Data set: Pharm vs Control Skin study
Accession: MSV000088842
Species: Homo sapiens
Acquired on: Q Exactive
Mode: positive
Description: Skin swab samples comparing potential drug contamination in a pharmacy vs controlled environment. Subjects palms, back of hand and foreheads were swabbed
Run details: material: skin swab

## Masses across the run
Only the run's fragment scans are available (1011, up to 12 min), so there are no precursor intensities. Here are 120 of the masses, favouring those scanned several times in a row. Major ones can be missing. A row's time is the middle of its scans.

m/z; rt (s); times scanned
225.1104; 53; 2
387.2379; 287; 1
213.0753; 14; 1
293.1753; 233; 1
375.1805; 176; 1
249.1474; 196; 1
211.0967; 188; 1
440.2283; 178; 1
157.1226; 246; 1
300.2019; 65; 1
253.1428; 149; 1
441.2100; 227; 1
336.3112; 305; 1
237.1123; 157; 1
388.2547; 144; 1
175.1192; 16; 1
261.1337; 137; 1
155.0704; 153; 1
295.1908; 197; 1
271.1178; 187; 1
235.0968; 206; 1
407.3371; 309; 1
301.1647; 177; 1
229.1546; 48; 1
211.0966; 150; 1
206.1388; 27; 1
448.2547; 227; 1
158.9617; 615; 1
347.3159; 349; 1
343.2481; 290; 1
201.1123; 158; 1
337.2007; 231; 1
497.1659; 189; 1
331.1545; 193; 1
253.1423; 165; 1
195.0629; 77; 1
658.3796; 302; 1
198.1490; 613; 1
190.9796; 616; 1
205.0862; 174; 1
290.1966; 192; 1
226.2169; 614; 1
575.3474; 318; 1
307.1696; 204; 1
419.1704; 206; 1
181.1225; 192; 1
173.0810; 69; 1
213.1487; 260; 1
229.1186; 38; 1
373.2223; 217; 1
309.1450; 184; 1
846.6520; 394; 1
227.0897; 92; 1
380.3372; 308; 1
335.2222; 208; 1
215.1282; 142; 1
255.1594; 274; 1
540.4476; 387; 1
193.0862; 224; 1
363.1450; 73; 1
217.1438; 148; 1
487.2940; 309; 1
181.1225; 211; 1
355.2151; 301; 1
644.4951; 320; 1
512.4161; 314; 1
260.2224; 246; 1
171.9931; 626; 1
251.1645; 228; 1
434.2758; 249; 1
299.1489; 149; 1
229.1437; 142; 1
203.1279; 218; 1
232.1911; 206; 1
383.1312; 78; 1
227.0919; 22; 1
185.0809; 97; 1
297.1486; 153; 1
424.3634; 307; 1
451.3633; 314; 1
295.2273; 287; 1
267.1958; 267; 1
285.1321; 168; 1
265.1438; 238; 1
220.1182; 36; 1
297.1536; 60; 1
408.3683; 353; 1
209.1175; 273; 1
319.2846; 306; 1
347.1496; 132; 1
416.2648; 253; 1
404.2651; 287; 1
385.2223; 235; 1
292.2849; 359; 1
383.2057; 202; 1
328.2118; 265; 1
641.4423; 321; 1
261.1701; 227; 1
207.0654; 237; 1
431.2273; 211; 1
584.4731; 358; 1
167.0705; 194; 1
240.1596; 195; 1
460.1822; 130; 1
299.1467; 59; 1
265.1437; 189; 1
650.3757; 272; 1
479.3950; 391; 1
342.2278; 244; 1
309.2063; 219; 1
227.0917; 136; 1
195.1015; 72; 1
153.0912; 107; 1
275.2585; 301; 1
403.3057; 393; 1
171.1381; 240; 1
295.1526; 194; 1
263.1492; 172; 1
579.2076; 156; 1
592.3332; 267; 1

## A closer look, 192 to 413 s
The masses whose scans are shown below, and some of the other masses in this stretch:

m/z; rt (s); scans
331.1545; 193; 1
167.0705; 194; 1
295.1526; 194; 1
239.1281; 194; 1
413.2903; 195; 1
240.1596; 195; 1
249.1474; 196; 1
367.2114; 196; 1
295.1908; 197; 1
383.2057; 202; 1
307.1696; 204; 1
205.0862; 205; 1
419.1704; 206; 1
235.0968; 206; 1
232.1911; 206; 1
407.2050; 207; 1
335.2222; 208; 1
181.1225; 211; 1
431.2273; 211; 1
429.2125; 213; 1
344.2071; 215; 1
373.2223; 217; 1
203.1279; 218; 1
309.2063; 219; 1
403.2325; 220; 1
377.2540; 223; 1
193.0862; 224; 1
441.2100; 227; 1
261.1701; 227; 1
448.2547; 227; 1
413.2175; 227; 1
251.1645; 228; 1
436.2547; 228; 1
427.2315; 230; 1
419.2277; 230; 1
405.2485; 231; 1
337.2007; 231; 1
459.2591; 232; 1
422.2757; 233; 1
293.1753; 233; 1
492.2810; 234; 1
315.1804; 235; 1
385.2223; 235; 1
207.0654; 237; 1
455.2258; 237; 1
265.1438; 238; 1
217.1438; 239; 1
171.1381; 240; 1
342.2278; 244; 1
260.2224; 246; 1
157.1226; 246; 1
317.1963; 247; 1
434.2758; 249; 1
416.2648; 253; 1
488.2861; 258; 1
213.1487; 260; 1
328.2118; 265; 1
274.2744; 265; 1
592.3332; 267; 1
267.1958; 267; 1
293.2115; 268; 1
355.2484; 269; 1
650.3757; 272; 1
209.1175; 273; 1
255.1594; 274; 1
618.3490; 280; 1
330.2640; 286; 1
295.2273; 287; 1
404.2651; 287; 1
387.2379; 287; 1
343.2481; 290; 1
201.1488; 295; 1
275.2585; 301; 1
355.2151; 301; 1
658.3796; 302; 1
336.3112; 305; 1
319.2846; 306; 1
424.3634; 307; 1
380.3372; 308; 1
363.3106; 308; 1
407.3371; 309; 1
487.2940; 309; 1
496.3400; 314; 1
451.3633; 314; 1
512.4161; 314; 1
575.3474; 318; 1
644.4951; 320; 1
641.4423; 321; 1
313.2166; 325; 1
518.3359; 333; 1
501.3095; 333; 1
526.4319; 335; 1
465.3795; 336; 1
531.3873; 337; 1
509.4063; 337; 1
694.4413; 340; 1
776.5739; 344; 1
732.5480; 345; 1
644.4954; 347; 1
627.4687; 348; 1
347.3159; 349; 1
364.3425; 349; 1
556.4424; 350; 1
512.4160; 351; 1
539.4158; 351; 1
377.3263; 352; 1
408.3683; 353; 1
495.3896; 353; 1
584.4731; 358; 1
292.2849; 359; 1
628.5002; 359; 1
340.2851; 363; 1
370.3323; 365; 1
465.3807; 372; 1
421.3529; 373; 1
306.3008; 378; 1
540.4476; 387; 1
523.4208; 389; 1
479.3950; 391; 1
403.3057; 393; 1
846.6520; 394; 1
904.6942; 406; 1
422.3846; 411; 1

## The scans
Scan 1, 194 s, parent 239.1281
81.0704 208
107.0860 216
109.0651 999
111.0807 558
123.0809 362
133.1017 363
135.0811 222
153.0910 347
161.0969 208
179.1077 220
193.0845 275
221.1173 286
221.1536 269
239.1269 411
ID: Ion formula C13H19O4+; adduct and structure open. This scan alone may not settle the call.
Peaks:
81.0704 = C6H9+
107.0860 = C8H11+
109.0651 = C7H9O+
111.0807 = C7H11O+
133.1017 = C10H13+
135.0811 = C9H11O+
153.0910 = C9H13O2+ (loss of C4H6O2)
161.0969 = C11H13O+ (loss of C2H6O3)
179.1077 = C11H15O2+ (loss of C2H4O2)
221.1173 = C13H17O3+ (loss of H2O)
239.1269 = precursor

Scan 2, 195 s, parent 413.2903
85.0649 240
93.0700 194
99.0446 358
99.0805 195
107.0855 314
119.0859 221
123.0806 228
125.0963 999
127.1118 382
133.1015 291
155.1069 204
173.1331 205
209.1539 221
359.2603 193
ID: Ion formula probably C23H41O6+.
Peaks:
85.0649 = C5H9O+
93.0700 = C7H9+
99.0446 = C5H7O2+
99.0805 = C6H11O+
107.0855 = C8H11+
119.0859 = C9H11+
125.0963 = C8H13O+
127.1118 = C8H15O+
133.1015 = C10H13+
155.1069 = C9H15O2+
173.1331 = C13H17+
209.1539 = C13H21O2+

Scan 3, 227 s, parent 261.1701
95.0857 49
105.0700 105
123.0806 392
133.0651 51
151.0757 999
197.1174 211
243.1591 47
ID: Likely formula C13H24O5 ([M+H]+, ion C13H25O5+). Some main peaks are unassigned, so the spectrum may be mixed.

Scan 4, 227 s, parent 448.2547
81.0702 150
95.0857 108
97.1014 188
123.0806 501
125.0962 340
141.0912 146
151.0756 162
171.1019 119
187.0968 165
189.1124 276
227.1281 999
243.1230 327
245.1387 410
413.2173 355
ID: Ion formula probably C21H38NO9+.
Peaks:
81.0702 = C6H9+
95.0857 = C7H11+
97.1014 = C7H13+
125.0962 = C8H13O+
141.0912 = C8H13O2+
151.0756 = C9H11O2+
171.1019 = C9H15O3+
187.0968 = C9H15O4+
189.1124 = C9H17O4+
227.1281 = C12H19O4+
243.1230 = C12H19O5+
245.1387 = C12H21O5+
413.2173 = C21H33O8+ (loss of H2O + NH3)

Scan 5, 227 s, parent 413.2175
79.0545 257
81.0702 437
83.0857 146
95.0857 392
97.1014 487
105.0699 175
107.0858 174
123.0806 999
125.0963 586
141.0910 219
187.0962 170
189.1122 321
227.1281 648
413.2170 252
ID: Ion formula probably C21H33O8+. This ion alone may not settle the call.
Peaks:
79.0545 = C6H7+
81.0702 = C6H9+
83.0857 = C6H11+
95.0857 = C7H11+
97.1014 = C7H13+
105.0699 = C8H9+
107.0858 = C8H11+
125.0963 = C8H13O+
141.0910 = C8H13O2+
187.0962 = C9H15O4+
189.1122 = C9H17O4+
227.1281 = C12H19O4+
413.2170 = precursor

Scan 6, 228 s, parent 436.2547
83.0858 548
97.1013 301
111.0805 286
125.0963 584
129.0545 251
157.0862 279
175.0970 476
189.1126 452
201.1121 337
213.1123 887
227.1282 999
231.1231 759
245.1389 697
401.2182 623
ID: Ion formula probably C20H38NO9+.
Peaks:
83.0858 = C6H11+
97.1013 = C7H13+
111.0805 = C7H11O+
125.0963 = C8H13O+
129.0545 = C6H9O3+
157.0862 = C8H13O3+
175.0970 = C8H15O4+
189.1126 = C9H17O4+
201.1121 = C10H17O4+
213.1123 = C11H17O4+
227.1282 = C12H19O4+
231.1231 = C11H19O5+
245.1389 = C12H21O5+
401.2182 = C20H33O8+ (loss of H2O + NH3)

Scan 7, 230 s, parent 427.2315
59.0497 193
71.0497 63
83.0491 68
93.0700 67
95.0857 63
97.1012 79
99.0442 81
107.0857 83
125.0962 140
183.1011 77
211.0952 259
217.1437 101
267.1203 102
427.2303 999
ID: Ion formula probably C20H36NaO8+.
Peaks:
59.0497 = C3H7O+
71.0497 = C4H7O+
83.0491 = C5H7O+
93.0700 = C7H9+
95.0857 = C7H11+
97.1012 = C7H13+
99.0442 = C5H7O2+
107.0857 = C8H11+
125.0962 = C8H13O+
183.1011 = C10H15O3+
211.0952 = C9H16NaO4+
217.1437 = C11H21O4+
267.1203 = C12H20NaO5+
427.2303 = precursor

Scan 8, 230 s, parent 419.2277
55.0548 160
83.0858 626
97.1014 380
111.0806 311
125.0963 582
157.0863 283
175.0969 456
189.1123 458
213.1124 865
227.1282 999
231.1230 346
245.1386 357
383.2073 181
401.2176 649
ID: Ion formula probably C20H35O9+.
Peaks:
55.0548 = C4H7+
83.0858 = C6H11+
97.1014 = C7H13+
111.0806 = C7H11O+
125.0963 = C8H13O+
157.0863 = C8H13O3+
175.0969 = C8H15O4+
189.1123 = C9H17O4+
213.1124 = C11H17O4+
227.1282 = C12H19O4+
231.1230 = C11H19O5+
245.1386 = C12H21O5+
383.2073 = C20H31O7+ (loss of 2 H2O)
401.2176 = C20H33O8+ (loss of H2O)

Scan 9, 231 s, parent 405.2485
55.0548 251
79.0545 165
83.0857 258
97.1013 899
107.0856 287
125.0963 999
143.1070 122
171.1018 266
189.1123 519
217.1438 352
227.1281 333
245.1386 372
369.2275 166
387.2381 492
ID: Ion formula probably C20H37O8+.
Peaks:
55.0548 = C4H7+
79.0545 = C6H7+
83.0857 = C6H11+
97.1013 = C7H13+
107.0856 = C8H11+
125.0963 = C8H13O+
143.1070 = C8H15O2+
171.1018 = C9H15O3+
189.1123 = C9H17O4+
217.1438 = C11H21O4+
227.1281 = C12H19O4+
245.1386 = C12H21O5+
369.2275 = C20H33O6+ (loss of 2 H2O)
387.2381 = C20H35O7+ (loss of H2O)

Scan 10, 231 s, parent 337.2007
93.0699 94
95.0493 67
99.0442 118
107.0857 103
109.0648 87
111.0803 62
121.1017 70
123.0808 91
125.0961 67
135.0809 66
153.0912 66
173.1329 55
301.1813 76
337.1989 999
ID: Low-mass fragments fit 173.1329 C13H17+, 153.0912 C9H13O2+, 135.0809 C9H11O+, 125.0961 C8H13O+, 121.1017 C9H13+, 111.0803 C7H11O+, 109.0648 C7H9O+, 107.0857 C8H11+, 99.0442 C5H7O2+, 95.0493 C6H7O+, 93.0699 C7H9+. Ranked ion formulas (unconfirmed): C19H29O5+ 0.27. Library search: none.

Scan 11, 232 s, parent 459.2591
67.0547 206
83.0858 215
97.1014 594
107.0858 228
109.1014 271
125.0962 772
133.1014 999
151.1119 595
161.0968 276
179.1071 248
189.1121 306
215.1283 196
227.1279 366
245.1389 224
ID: Ion formula probably C23H39O9+.
Peaks:
67.0547 = C5H7+
83.0858 = C6H11+
97.1014 = C7H13+
107.0858 = C8H11+
109.1014 = C8H13+
125.0962 = C8H13O+
133.1014 = C10H13+
151.1119 = C10H15O+
161.0968 = C11H13O+
179.1071 = C11H15O2+
189.1121 = C9H17O4+
215.1283 = C11H19O4+
227.1279 = C12H19O4+
245.1389 = C12H21O5+

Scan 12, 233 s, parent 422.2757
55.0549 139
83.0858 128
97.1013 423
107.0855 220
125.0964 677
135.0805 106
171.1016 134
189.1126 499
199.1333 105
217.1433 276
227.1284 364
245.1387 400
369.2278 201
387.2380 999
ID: Ion formula probably C20H40NO8+.
Peaks:
55.0549 = C4H7+
83.0858 = C6H11+
97.1013 = C7H13+
107.0855 = C8H11+
125.0964 = C8H13O+
135.0805 = C9H11O+
171.1016 = C9H15O3+
189.1126 = C9H17O4+
199.1333 = C11H19O3+
217.1433 = C11H21O4+
227.1284 = C12H19O4+
245.1387 = C12H21O5+
369.2278 = C20H33O6+ (loss of 2 H2O + NH3)
387.2380 = C20H35O7+ (loss of H2O + NH3)

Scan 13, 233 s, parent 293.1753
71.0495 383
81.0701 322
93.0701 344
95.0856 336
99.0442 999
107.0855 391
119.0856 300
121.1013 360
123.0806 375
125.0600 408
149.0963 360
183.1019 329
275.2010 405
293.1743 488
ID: Ion formula C17H25O4+; adduct and structure open. This scan alone may not settle the call.
Peaks:
71.0495 = C4H7O+
81.0701 = C6H9+
93.0701 = C7H9+
95.0856 = C7H11+
99.0442 = C5H7O2+
107.0855 = C8H11+
119.0856 = C9H11+
121.1013 = C9H13+
125.0600 = C7H9O2+
149.0963 = C10H13O+
183.1019 = C10H15O3+
293.1743 = precursor

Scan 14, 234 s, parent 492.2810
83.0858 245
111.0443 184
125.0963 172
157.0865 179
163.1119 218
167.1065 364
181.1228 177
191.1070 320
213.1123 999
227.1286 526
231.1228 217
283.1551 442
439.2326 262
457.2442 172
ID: Ion formula probably C23H42NO10+.
Peaks:
83.0858 = C6H11+
111.0443 = C6H7O2+
125.0963 = C8H13O+
157.0865 = C8H13O3+
163.1119 = C11H15O+
167.1065 = C10H15O2+
181.1228 = C11H17O2+
191.1070 = C12H15O2+
213.1123 = C11H17O4+
227.1286 = C12H19O4+
231.1228 = C11H19O5+
283.1551 = C15H23O5+
439.2326 = C23H35O8+ (loss of 2 H2O + NH3)
457.2442 = C23H37O9+ (loss of H2O + NH3)

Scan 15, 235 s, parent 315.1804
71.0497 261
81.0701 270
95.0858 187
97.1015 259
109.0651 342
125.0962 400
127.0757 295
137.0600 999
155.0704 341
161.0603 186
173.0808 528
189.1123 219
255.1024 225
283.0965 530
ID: Ion formula probably C16H27O6+.
Peaks:
71.0497 = C4H7O+
81.0701 = C6H9+
95.0858 = C7H11+
97.1015 = C7H13+
109.0651 = C7H9O+
125.0962 = C8H13O+
127.0757 = C7H11O2+
137.0600 = C8H9O2+
155.0704 = C8H11O3+
161.0603 = C10H9O2+
173.0808 = C8H13O4+
189.1123 = C9H17O4+

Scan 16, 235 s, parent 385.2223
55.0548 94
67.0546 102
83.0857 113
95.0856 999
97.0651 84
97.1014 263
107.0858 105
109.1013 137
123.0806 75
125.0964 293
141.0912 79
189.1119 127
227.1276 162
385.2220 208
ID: Likely formula C20H32O7 ([M+H]+, ion C20H33O7+). This scan alone may not settle the call.
Peaks:
55.0548 = C4H7+
67.0546 = C5H7+
83.0857 = C6H11+
95.0856 = C7H11+
97.0651 = C6H9O+
97.1014 = C7H13+
107.0858 = C8H11+
109.1013 = C8H13+
125.0964 = C8H13O+
141.0912 = C8H13O2+
189.1119 = C9H17O4+
227.1276 = C12H19O4+
385.2220 = precursor

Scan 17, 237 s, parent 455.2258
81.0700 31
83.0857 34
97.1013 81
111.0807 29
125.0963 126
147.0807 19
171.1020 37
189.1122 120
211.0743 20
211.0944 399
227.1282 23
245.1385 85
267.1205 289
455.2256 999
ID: Ion formula probably C21H36NaO9+.
Peaks:
81.0700 = C6H9+
83.0857 = C6H11+
97.1013 = C7H13+
111.0807 = C7H11O+
125.0963 = C8H13O+
147.0807 = C10H11O+
171.1020 = C9H15O3+
189.1122 = C9H17O4+
211.0944 = C9H16NaO4+
227.1282 = C12H19O4+
245.1385 = C12H21O5+
267.1205 = C12H20NaO5+
455.2256 = precursor

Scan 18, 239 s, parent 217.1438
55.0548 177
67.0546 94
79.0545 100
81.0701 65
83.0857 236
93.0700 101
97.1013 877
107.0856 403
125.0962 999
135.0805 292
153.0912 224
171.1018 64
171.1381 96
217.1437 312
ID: Tentatively azelaic acid monoethyl ester, CCOC(=O)CCCCCCCC(=O)O or a related isomer (C11H20O4, [M+H]+).
Peaks:
55.0548 = C4H7+
67.0546 = C5H7+
79.0545 = C6H7+
81.0701 = C6H9+
83.0857 = C6H11+
93.0700 = C7H9+
97.1013 = C7H13+
107.0856 = C8H11+
125.0962 = C8H13O+ (loss of C3H8O3)
135.0805 = C9H11O+
153.0912 = C9H13O2+
171.1018 = C9H15O3+ (loss of C2H6O)
171.1381 = C10H19O2+ (loss of CH2O2)
217.1437 = precursor
Chance of each structure for C11H20O4 [M+H]+:
azelaic acid monoethyl ester, CCOC(=O)CCCCCCCC(=O)O, p=47%
Undecanedioic acid, O=C(O)CCCCCCCCCC(=O)O, p=3%
none of these, p=50%

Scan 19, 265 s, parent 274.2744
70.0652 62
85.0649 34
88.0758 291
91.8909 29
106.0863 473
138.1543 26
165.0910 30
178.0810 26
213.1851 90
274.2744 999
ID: Tentatively Lauryldiethanolamine, CCCCCCCCCCCCN(CCO)CCO or a related isomer (C16H35NO2, [M+H]+).
Peaks:
70.0652 = C4H8N+
85.0649 = C5H9O+
88.0758 = C4H10NO+
106.0863 = C4H12NO2+
274.2744 = precursor

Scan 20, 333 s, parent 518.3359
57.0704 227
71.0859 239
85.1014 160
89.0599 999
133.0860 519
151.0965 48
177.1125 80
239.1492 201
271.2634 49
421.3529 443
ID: Tentatively CCCCCCCCCCCCCOCCOCCOCCOCCOCCOS(=O)(=O)O or a related isomer (C23H48O9S, [M+NH4]+). Class: Organic sulfuric acids and derivatives.
Peaks:
57.0704 = C4H9+
71.0859 = C5H11+
85.1014 = C6H13+
89.0599 = C4H9O2+
133.0860 = C6H13O3+
151.0965 = C6H15O4+
177.1125 = C8H17O4+
239.1492 = C10H23O6+
271.2634 = C17H35O2+
421.3529 = C23H49O6+ (loss of H3NO3S)

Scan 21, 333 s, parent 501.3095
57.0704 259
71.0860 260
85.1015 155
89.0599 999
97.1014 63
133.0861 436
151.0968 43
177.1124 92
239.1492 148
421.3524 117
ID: Appears at about the same time as scan 20, and the two masses fit one molecule, C23H48O9S, as [M+NH4]+ there and [M+H]+ here. The ion is then C23H49O9S+.
Peaks:
57.0704 = C4H9+
71.0860 = C5H11+
85.1015 = C6H13+
89.0599 = C4H9O2+
97.1014 = C7H13+
133.0861 = C6H13O3+
151.0968 = C6H15O4+
177.1124 = C8H17O4+
239.1492 = C10H23O6+
421.3524 = C23H49O6+ (loss of SO3)

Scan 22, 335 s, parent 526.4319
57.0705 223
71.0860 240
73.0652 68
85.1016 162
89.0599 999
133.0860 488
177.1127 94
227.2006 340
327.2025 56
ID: Tentatively CCCCCCCCCCCCCOCCOCCOCCOCCOCCOCCOCCO or a related isomer (C27H56O8, [M+NH4]+). Class: Organooxygen compounds.
Peaks:
57.0705 = C4H9+
71.0860 = C5H11+
73.0652 = C4H9O+
85.1016 = C6H13+
227.2006 = C14H27O2+
327.2025 = C14H31O8+

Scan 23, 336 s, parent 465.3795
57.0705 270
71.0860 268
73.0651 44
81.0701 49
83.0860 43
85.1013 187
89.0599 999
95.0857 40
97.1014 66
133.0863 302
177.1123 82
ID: Likely formula C25H52O7 ([M+H]+, ion C25H53O7+). Class: Organooxygen compounds.
Peaks:
57.0705 = C4H9+
71.0860 = C5H11+
73.0651 = C4H9O+
81.0701 = C6H9+
83.0860 = C6H11+
85.1013 = C6H13+
95.0857 = C7H11+
97.1014 = C7H13+

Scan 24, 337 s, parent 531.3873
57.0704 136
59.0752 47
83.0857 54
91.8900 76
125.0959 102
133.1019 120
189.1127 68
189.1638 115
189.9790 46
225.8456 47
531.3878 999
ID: Appears at about the same time as scan 22, and together they fit one molecule, C27H56O8, as [M+NH4]+ there and [M+Na]+ here. So this ion is probably C27H56NaO8+.
Peaks:
57.0704 = C4H9+
83.0857 = C6H11+
125.0959 = C8H13O+
133.1019 = C10H13+
189.1127 = C9H17O4+
189.1638 = C14H21+
531.3878 = precursor

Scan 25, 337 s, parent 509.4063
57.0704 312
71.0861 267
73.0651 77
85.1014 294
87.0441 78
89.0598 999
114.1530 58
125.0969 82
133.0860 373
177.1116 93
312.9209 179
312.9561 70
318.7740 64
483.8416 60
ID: Comes out with scan 22, and together they fit one molecule, C27H56O8, as [M+NH4]+ there and [M+H]+ here. So this ion is probably C27H57O8+.
Peaks:
57.0704 = C4H9+
71.0861 = C5H11+
73.0651 = C4H9O+
85.1014 = C6H13+
87.0441 = C4H7O2+
125.0969 = C8H13O+

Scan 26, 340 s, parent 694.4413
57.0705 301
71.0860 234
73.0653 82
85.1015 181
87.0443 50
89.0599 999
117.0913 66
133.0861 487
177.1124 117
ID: Tentatively CCCCCCCCCCCCCOCCOCCOCCOCCOCCOCCOCCOCCOCCOS(=O)(=O)O or a related isomer (C31H64O13S, [M+NH4]+). Class: Organic sulfuric acids and derivatives.
Peaks:
57.0705 = C4H9+
71.0860 = C5H11+
73.0653 = C4H9O+
85.1015 = C6H13+
87.0443 = C4H7O2+
89.0599 = C4H9O2+
117.0913 = C6H13O2+
133.0861 = C6H13O3+
177.1124 = C8H17O4+
Chance of each structure for C31H64O13S [M+NH4]+:
CCCCCCCCCCCCCOCCOCCOCCOCCOCCOCCOCCOCCOCCOS(=O)(=O)O, p=44%
none of these, p=56%

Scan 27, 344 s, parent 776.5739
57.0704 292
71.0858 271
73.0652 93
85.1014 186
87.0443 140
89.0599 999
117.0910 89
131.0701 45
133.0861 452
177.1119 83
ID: Likely formula C38H78O14 ([M+NH4]+, ion C38H82NO14+). Class: Organooxygen compounds.
Peaks:
57.0704 = C4H9+
71.0858 = C5H11+
73.0652 = C4H9O+
85.1014 = C6H13+
87.0443 = C4H7O2+
89.0599 = C4H9O2+
117.0910 = C6H13O2+
131.0701 = C6H11O3+
133.0861 = C6H13O3+
177.1119 = C8H17O4+
Chance of each structure for C38H78O14 [M+NH4]+:
CCCCCCCCCCCCOCCOCCOCCOCCOCCOCCOCCOCCOCCOCCOCCOCCOCCO, p=47%
none of these, p=53%

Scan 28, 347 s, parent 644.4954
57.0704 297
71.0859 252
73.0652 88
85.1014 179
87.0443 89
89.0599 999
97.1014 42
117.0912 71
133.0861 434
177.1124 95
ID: Tentatively CCCCCCCCCCCCOCCOCCOCCOCCOCCOCCOCCOCCOCCOCCO or a related isomer (C32H66O11, [M+NH4]+). Class: Organooxygen compounds.
Peaks:
57.0704 = C4H9+
71.0859 = C5H11+
73.0652 = C4H9O+
85.1014 = C6H13+
87.0443 = C4H7O2+
89.0599 = C4H9O2+
97.1014 = C7H13+
117.0912 = C6H13O2+
133.0861 = C6H13O3+
177.1124 = C8H17O4+

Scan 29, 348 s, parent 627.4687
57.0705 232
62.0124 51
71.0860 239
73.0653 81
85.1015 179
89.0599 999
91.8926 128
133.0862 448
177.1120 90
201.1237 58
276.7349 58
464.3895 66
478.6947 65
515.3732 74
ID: Appears at about the same time as scan 28, and the two masses fit one molecule, C32H66O11, as [M+NH4]+ there and [M+H]+ here. That would make the ion C32H67O11+.
Peaks:
57.0705 = C4H9+
71.0860 = C5H11+
73.0653 = C4H9O+
85.1015 = C6H13+
89.0599 = C4H9O2+
133.0862 = C6H13O3+
177.1120 = C8H17O4+
Chance of each structure for C32H66O11 [M+H]+:
CCCCCCCCCCCCOCCOCCOCCOCCOCCOCCOCCOCCOCCOCCO, p=50%
CC(C)CC(C)CC(CC(C)C)OCCOCCOCCOCCOCCOCCOCCOCCOCCOCCO, p=5%
none of these, p=45%

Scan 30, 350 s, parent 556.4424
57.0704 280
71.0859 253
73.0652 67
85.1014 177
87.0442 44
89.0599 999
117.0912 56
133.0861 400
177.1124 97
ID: [M+NH4]+ of C28H58O9; probably Octaethylene glycol monododecyl ether, CCCCCCCCCCCCOCCOCCOCCOCCOCCOCCOCCOCCO or a near isomer. Class: Organooxygen compounds.
Peaks:
57.0704 = C4H9+
71.0859 = C5H11+
73.0652 = C4H9O+
85.1014 = C6H13+
87.0442 = C4H7O2+
89.0599 = C4H9O2+
117.0912 = C6H13O2+
133.0861 = C6H13O3+
177.1124 = C8H17O4+

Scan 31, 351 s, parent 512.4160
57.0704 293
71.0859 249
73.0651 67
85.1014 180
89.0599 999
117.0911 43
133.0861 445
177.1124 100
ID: Tentatively Dodecylheptaglycol, CCCCCCCCCCCCOCCOCCOCCOCCOCCOCCOCCO or a related isomer (C26H54O8, [M+NH4]+). Class: Organooxygen compounds.
Peaks:
57.0704 = C4H9+
71.0859 = C5H11+
73.0651 = C4H9O+
85.1014 = C6H13+
89.0599 = C4H9O2+
117.0911 = C6H13O2+
133.0861 = C6H13O3+
177.1124 = C8H17O4+

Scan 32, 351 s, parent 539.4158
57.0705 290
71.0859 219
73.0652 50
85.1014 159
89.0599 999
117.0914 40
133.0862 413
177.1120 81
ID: Elutes with scan 30, and the two masses fit one molecule, C28H58O9, as [M+NH4]+ there and [M+H]+ here. So this ion is probably C28H59O9+.
Peaks:
57.0705 = C4H9+
71.0859 = C5H11+
73.0652 = C4H9O+
85.1014 = C6H13+
89.0599 = C4H9O2+
117.0914 = C6H13O2+
133.0862 = C6H13O3+
177.1120 = C8H17O4+

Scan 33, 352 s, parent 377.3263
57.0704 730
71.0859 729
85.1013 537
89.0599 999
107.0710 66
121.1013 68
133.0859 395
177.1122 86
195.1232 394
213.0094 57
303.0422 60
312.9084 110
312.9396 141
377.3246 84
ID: Ion formula C21H45O5+; adduct and structure open. Class: Organooxygen compounds.
Peaks:
57.0704 = C4H9+
71.0859 = C5H11+
85.1013 = C6H13+
107.0710 = C4H11O3+
121.1013 = C9H13+
195.1232 = C8H19O5+
377.3246 = precursor

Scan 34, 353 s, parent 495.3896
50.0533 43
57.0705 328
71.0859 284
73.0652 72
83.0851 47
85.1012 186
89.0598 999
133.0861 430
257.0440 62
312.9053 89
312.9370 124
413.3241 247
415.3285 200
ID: Comes out with scan 31, and the two masses fit one molecule, C26H54O8, as [M+NH4]+ there and [M+H]+ here. The ion is then C26H55O8+.
Peaks:
57.0705 = C4H9+
71.0859 = C5H11+
73.0652 = C4H9O+
83.0851 = C6H11+
85.1012 = C6H13+
89.0598 = C4H9O2+
133.0861 = C6H13O3+
Chance of each structure for C26H54O8 [M+H]+:
Dodecylheptaglycol, CCCCCCCCCCCCOCCOCCOCCOCCOCCOCCOCCO, p=50%
none of these, p=50%

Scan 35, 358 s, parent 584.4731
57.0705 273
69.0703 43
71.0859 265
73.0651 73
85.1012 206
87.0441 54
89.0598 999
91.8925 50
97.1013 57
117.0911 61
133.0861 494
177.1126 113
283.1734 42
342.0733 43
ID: Tentatively CCCCCCCCCCCCCCOCCOCCOCCOCCOCCOCCOCCOCCO or a related isomer (C30H62O9, [M+NH4]+). Class: Organooxygen compounds.
Peaks:
57.0705 = C4H9+
69.0703 = C5H9+
71.0859 = C5H11+
73.0651 = C4H9O+
85.1012 = C6H13+
87.0441 = C4H7O2+
89.0598 = C4H9O2+
97.1013 = C7H13+
117.0911 = C6H13O2+
133.0861 = C6H13O3+
177.1126 = C8H17O4+

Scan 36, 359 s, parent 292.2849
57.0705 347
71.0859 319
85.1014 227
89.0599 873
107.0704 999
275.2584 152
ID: Tentatively 2-(2-dodecoxyethoxy)ethanol, CCCCCCCCCCCCOCCOCCO or a related isomer (C16H34O3, [M+NH4]+). Class: Organooxygen compounds.
Peaks:
57.0705 = C4H9+
71.0859 = C5H11+
85.1014 = C6H13+
107.0704 = C4H11O3+
275.2584 = C16H35O3+ (loss of NH3)

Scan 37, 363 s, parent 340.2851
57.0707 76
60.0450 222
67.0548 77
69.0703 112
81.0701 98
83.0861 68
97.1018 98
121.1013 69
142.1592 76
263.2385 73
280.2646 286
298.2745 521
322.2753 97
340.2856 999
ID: Ion formula C20H38NO3+; adduct and structure open.
Peaks:
57.0707 = C4H9+
60.0450 = C2H6NO+
67.0548 = C5H7+
69.0703 = C5H9+
81.0701 = C6H9+
83.0861 = C6H11+
97.1018 = C7H13+
121.1013 = C9H13+
142.1592 = C9H20N+
280.2646 = C18H34NO+ (loss of C2H4O2)
298.2745 = C18H36NO2+ (loss of C2H2O)
322.2753 = C20H36NO2+ (loss of H2O)
340.2856 = precursor

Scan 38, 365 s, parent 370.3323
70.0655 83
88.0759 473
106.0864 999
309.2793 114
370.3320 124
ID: Level 3: C22H43NO3 | [M+H]+ | FA 18:1 amide of diethanolamine or isomer. Double-bond position and branching are not determined. (N-acyl amide).
Peaks:
70.0655 = C4H8N+
88.0759 = C4H10NO+
106.0864 = C4H12NO2+
309.2793 = C20H37O2+ (loss of C2H7NO)
370.3320 = precursor

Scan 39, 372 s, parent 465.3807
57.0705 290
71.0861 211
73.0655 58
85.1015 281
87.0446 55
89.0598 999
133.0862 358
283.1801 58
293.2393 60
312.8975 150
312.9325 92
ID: Likely formula C25H52O7 ([M+H]+, ion C25H53O7+). Class: Organooxygen compounds.
Peaks:
57.0705 = C4H9+
71.0861 = C5H11+
73.0655 = C4H9O+
85.1015 = C6H13+
87.0446 = C4H7O2+

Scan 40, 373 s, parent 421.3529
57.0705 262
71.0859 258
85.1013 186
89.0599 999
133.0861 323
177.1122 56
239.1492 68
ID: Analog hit: Laureth-5 | CCCCCCCCCCCCOCCOCCOCCOCCOCCO | [M+H]+ | delta +14.0157 | +CH2. Likely C23H48O6, observed as [M+H]+. Likely change: one more CH2 (methylated form or homolog). The formula is firmer than the structure.
Peaks:
57.0705 = C4H9+
71.0859 = C5H11+
85.1013 = C6H13+
239.1492 = C10H23O6+

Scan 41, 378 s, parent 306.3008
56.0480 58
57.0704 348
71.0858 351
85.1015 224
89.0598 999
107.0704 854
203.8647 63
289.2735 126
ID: Likely formula C17H36O3 ([M+NH4]+, ion C17H40NO3+). Class: Organooxygen compounds.
Peaks:
57.0704 = C4H9+
71.0858 = C5H11+
85.1015 = C6H13+
107.0704 = C4H11O3+
289.2735 = C17H37O3+ (loss of NH3)

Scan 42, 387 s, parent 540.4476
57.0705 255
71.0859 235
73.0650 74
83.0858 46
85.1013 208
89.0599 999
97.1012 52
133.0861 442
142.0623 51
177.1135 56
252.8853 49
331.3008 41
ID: Tentatively CCCCCCCCCCCCCCOCCOCCOCCOCCOCCOCCOCCO or a related isomer (C28H58O8, [M+NH4]+). Class: Organooxygen compounds.
Peaks:
57.0705 = C4H9+
71.0859 = C5H11+
73.0650 = C4H9O+
83.0858 = C6H11+
85.1013 = C6H13+
97.1012 = C7H13+
Chance of each structure for C28H58O8 [M+NH4]+:
CCCCCCCCCCCCCCOCCOCCOCCOCCOCCOCCOCCO, p=41%
none of these, p=59%

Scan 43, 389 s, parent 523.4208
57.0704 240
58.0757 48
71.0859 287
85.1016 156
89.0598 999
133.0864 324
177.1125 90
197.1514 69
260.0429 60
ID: Appears at about the same time as scan 42, and together they fit one molecule, C28H58O8, as [M+NH4]+ there and [M+H]+ here. The ion is then C28H59O8+.
Peaks:
57.0704 = C4H9+
71.0859 = C5H11+
85.1016 = C6H13+

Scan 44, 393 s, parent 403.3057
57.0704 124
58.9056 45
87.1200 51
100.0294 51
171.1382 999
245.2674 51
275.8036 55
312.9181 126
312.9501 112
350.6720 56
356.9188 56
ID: Tentatively Triethylene glycol bis(2-ethylhexanoate), CCCCC(CC)C(=O)OCCOCCOCCOC(=O)C(CC)CCCC (C22H42O6, [M+H]+).
Peaks:
57.0704 = C4H9+
171.1382 = C10H19O2+
Chance of each structure for C22H42O6 [M+H]+:
Triethylene glycol bis(2-ethylhexanoate), CCCCC(CC)C(=O)OCCOCCOCCOC(=O)C(CC)CCCC, p=57%
2-[2-[2-(2-ethylhexanoyloxy)ethoxy]ethoxy]ethyl octanoate, CCCCCCCC(=O)OCCOCCOCCOC(=O)C(CC)CCCC, p=19%
Span 40, CCCCCCCCCCCCCCCC(=O)OCC(O)C1OCC(O)C1O, p=3%
none of these, p=21%

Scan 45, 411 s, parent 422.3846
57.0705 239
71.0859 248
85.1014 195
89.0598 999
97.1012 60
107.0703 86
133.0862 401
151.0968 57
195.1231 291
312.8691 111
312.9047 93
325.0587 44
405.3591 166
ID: Likely formula C23H48O5 ([M+NH4]+, ion C23H52NO5+). Class: Organooxygen compounds.
Peaks:
57.0705 = C4H9+
71.0859 = C5H11+
85.1014 = C6H13+
97.1012 = C7H13+
107.0703 = C4H11O3+
151.0968 = C6H15O4+
195.1231 = C8H19O5+
405.3591 = C23H49O5+ (loss of NH3)
Chance of each structure for C23H48O5 [M+NH4]+:
2-[2-[2-(2-pentadecoxyethoxy)ethoxy]ethoxy]ethanol, CCCCCCCCCCCCCCCOCCOCCOCCOCCO, p=57%
none of these, p=43%

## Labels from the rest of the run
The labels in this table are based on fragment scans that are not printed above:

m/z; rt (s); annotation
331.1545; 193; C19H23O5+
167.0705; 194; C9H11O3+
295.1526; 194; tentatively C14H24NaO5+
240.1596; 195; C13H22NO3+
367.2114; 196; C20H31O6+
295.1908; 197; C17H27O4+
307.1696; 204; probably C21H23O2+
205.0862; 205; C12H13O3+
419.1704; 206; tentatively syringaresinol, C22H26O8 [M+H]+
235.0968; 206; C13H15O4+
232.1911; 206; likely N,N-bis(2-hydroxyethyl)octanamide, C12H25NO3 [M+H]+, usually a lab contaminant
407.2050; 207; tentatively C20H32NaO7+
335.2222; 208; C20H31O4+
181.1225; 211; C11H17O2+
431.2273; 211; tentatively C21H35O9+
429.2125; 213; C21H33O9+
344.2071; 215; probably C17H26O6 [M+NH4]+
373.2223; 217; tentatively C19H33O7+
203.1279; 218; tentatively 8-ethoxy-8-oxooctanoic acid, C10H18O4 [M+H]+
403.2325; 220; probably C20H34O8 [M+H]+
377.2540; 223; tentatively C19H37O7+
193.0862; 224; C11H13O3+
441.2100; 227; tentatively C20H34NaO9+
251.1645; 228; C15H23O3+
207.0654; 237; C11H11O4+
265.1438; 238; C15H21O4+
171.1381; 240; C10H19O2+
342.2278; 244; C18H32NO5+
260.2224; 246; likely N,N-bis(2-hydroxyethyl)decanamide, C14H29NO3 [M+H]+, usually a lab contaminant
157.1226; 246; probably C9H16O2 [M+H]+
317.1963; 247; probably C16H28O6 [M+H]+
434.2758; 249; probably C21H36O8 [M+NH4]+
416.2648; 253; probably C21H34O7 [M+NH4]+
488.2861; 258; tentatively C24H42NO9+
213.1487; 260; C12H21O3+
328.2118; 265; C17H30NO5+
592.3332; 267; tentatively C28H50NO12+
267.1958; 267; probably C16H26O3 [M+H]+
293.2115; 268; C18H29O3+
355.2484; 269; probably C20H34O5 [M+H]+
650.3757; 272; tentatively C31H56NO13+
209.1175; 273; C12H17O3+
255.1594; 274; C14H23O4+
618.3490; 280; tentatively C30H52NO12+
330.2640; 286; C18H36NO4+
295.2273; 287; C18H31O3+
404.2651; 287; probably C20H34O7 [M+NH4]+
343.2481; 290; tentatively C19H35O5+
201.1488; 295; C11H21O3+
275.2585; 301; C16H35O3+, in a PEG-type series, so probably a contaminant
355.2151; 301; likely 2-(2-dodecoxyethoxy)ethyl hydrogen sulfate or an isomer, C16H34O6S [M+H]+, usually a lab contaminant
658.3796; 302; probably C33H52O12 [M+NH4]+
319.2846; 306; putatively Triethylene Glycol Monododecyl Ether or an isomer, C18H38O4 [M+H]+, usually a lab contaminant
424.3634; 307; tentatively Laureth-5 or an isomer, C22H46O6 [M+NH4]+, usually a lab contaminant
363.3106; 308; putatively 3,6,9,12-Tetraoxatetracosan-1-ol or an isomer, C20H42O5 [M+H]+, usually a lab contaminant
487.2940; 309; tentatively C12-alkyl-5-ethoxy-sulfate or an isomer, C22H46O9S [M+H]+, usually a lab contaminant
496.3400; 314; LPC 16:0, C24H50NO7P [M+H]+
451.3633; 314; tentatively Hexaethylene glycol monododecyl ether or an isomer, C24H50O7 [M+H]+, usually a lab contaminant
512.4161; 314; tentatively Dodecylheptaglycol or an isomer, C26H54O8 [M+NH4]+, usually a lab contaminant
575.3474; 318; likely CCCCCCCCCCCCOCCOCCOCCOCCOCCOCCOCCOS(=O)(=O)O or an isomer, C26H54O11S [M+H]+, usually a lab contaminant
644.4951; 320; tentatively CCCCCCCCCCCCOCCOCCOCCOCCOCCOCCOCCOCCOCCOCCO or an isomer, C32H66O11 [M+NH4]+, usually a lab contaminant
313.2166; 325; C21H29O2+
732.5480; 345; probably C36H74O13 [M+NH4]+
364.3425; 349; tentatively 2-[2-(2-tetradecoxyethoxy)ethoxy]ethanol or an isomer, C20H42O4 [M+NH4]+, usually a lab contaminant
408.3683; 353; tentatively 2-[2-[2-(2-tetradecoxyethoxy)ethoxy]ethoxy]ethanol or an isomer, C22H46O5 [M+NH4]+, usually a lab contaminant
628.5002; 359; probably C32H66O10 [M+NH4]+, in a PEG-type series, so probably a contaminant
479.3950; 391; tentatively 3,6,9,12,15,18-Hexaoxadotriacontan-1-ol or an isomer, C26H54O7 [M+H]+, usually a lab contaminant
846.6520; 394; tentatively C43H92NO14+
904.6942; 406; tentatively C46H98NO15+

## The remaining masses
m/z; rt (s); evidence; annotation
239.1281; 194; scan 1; probably C13H19O4+
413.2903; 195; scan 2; tentatively C23H41O6+
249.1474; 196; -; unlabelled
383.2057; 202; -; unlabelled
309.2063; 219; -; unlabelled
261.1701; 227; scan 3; probably C13H24O5 [M+H]+ (the spectrum may be mixed)
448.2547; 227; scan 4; tentatively C21H38NO9+
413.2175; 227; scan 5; tentatively C21H33O8+
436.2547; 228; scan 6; tentatively C20H38NO9+
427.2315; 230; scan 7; tentatively C20H36NaO8+
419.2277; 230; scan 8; tentatively C20H35O9+
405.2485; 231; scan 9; tentatively C20H37O8+
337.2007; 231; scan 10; unlabelled
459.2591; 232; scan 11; tentatively C23H39O9+
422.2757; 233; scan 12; tentatively C20H40NO8+
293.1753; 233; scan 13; probably C17H25O4+
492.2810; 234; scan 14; tentatively C23H42NO10+
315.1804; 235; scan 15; tentatively C16H27O6+
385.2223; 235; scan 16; probably C20H32O7 [M+H]+
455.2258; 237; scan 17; tentatively C21H36NaO9+
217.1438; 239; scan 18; tentatively azelaic acid monoethyl ester or an isomer, C11H20O4 [M+H]+
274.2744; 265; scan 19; tentatively Lauryldiethanolamine or an isomer, C16H35NO2 [M+H]+, usually a lab contaminant
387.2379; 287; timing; probably [M+H]+ of the molecule that gives 404.2651 (C20H34O7)
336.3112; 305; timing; probably [M+NH4]+ of the molecule that gives 319.2846 (putatively Triethylene Glycol Monododecyl Ether or an isomer), usually a lab contaminant
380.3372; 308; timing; probably [M+NH4]+ of the molecule that gives 363.3106 (putatively 3,6,9,12-Tetraoxatetracosan-1-ol or an isomer), usually a lab contaminant
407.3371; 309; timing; probably [M+H]+ of the molecule that gives 424.3634 (tentatively Laureth-5 or an isomer), usually a lab contaminant
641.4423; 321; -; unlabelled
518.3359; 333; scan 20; tentatively CCCCCCCCCCCCCOCCOCCOCCOCCOCCOS(=O)(=O)O or an isomer, C23H48O9S [M+NH4]+, usually a lab contaminant
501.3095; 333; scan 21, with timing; probably [M+H]+ of the molecule that gives 518.3359 (tentatively CCCCCCCCCCCCCOCCOCCOCCOCCOCCOS(=O)(=O)O or an isomer), usually a lab contaminant
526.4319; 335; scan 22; tentatively CCCCCCCCCCCCCOCCOCCOCCOCCOCCOCCOCCO or an isomer, C27H56O8 [M+NH4]+, usually a lab contaminant
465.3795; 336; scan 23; probably C25H52O7 [M+H]+, in a PEG-type series, so probably a contaminant
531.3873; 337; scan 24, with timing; probably [M+Na]+ of the molecule that gives 526.4319 (tentatively CCCCCCCCCCCCCOCCOCCOCCOCCOCCOCCOCCO or an isomer), usually a lab contaminant
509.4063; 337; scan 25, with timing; probably [M+H]+ of the molecule that gives 526.4319 (tentatively CCCCCCCCCCCCCOCCOCCOCCOCCOCCOCCOCCO or an isomer), usually a lab contaminant
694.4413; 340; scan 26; tentatively CCCCCCCCCCCCCOCCOCCOCCOCCOCCOCCOCCOCCOCCOS(=O)(=O)O or an isomer, C31H64O13S [M+NH4]+, usually a lab contaminant
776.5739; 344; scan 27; probably C38H78O14 [M+NH4]+
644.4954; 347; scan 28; tentatively CCCCCCCCCCCCOCCOCCOCCOCCOCCOCCOCCOCCOCCOCCO or an isomer, C32H66O11 [M+NH4]+, usually a lab contaminant
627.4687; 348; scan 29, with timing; probably [M+H]+ of the molecule that gives 644.4954 (tentatively CCCCCCCCCCCCOCCOCCOCCOCCOCCOCCOCCOCCOCCOCCO or an isomer), usually a lab contaminant
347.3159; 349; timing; probably [M+H]+ of the molecule that gives 364.3425 (tentatively 2-[2-(2-tetradecoxyethoxy)ethoxy]ethanol or an isomer), usually a lab contaminant
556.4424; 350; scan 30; likely Octaethylene glycol monododecyl ether or an isomer, C28H58O9 [M+NH4]+, usually a lab contaminant
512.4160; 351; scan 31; tentatively Dodecylheptaglycol or an isomer, C26H54O8 [M+NH4]+, usually a lab contaminant
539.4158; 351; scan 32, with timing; probably [M+H]+ of the molecule that gives 556.4424 (likely Octaethylene glycol monododecyl ether or an isomer), usually a lab contaminant
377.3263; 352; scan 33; C21H45O5+, in a PEG-type series, so probably a contaminant
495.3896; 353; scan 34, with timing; probably [M+H]+ of the molecule that gives 512.4160 (tentatively Dodecylheptaglycol or an isomer), usually a lab contaminant
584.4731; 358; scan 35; tentatively CCCCCCCCCCCCCCOCCOCCOCCOCCOCCOCCOCCOCCO or an isomer, C30H62O9 [M+NH4]+, usually a lab contaminant
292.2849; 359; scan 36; tentatively 2-(2-dodecoxyethoxy)ethanol or an isomer, C16H34O3 [M+NH4]+, usually a lab contaminant
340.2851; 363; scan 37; C20H38NO3+
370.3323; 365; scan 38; tentatively FA 18:1 amide of diethanolamine or an isomer, C22H43NO3 [M+H]+, usually a lab contaminant
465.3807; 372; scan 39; probably C25H52O7 [M+H]+, in a PEG-type series, so probably a contaminant
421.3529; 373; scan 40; probably C23H48O6 [M+H]+, in a PEG-type series, so probably a contaminant
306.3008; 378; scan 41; probably C17H36O3 [M+NH4]+
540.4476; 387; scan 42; tentatively CCCCCCCCCCCCCCOCCOCCOCCOCCOCCOCCOCCO or an isomer, C28H58O8 [M+NH4]+, usually a lab contaminant
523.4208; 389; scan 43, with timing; probably [M+H]+ of the molecule that gives 540.4476 (tentatively CCCCCCCCCCCCCCOCCOCCOCCOCCOCCOCCOCCO or an isomer), usually a lab contaminant
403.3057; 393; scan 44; tentatively Triethylene glycol bis(2-ethylhexanoate), C22H42O6 [M+H]+, usually a lab contaminant
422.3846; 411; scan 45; probably C23H48O5 [M+NH4]+

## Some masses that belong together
- At 287 s, 2 masses probably come from one molecule, C20H34O7: 404.2651 [M+NH4]+ and 387.2379 [M+H]+.
- At 306 s, 2 masses probably come from one molecule, putatively Triethylene Glycol Monododecyl Ether or an isomer (C18H38O4), usually a lab contaminant: 319.2846 [M+H]+ and 336.3112 [M+NH4]+.
- At 307 s, 2 masses probably come from one molecule, tentatively Laureth-5 or an isomer (C22H46O6), usually a lab contaminant: 424.3634 [M+NH4]+ and 407.3371 [M+H]+.
- At 308 s, 2 masses probably come from one molecule, putatively 3,6,9,12-Tetraoxatetracosan-1-ol or an isomer (C20H42O5), usually a lab contaminant: 363.3106 [M+H]+ and 380.3372 [M+NH4]+.
- At 333 s, 2 masses probably come from one molecule, tentatively CCCCCCCCCCCCCOCCOCCOCCOCCOCCOS(=O)(=O)O or an isomer (C23H48O9S), usually a lab contaminant: 518.3359 [M+NH4]+ and 501.3095 [M+H]+.
- At 335 s, 3 masses probably come from one molecule, tentatively CCCCCCCCCCCCCOCCOCCOCCOCCOCCOCCOCCO or an isomer (C27H56O8), usually a lab contaminant: 526.4319 [M+NH4]+, 509.4063 [M+H]+ and 531.3873 [M+Na]+.
- At 347 s, 2 masses probably come from one molecule, tentatively CCCCCCCCCCCCOCCOCCOCCOCCOCCOCCOCCOCCOCCOCCO or an isomer (C32H66O11), usually a lab contaminant: 644.4954 [M+NH4]+ and 627.4687 [M+H]+.
- At 349 s, 2 masses probably come from one molecule, tentatively 2-[2-(2-tetradecoxyethoxy)ethoxy]ethanol or an isomer (C20H42O4), usually a lab contaminant: 364.3425 [M+NH4]+ and 347.3159 [M+H]+.
- At 350 s, 2 masses probably come from one molecule, likely Octaethylene glycol monododecyl ether or an isomer (C28H58O9), usually a lab contaminant: 556.4424 [M+NH4]+ and 539.4158 [M+H]+.
- At 351 s, 2 masses probably come from one molecule, tentatively Dodecylheptaglycol or an isomer (C26H54O8), usually a lab contaminant: 512.4160 [M+NH4]+ and 495.3896 [M+H]+.
- At 387 s, 2 masses probably come from one molecule, tentatively CCCCCCCCCCCCCCOCCOCCOCCOCCOCCOCCOCCO or an isomer (C28H58O8), usually a lab contaminant: 540.4476 [M+NH4]+ and 523.4208 [M+H]+.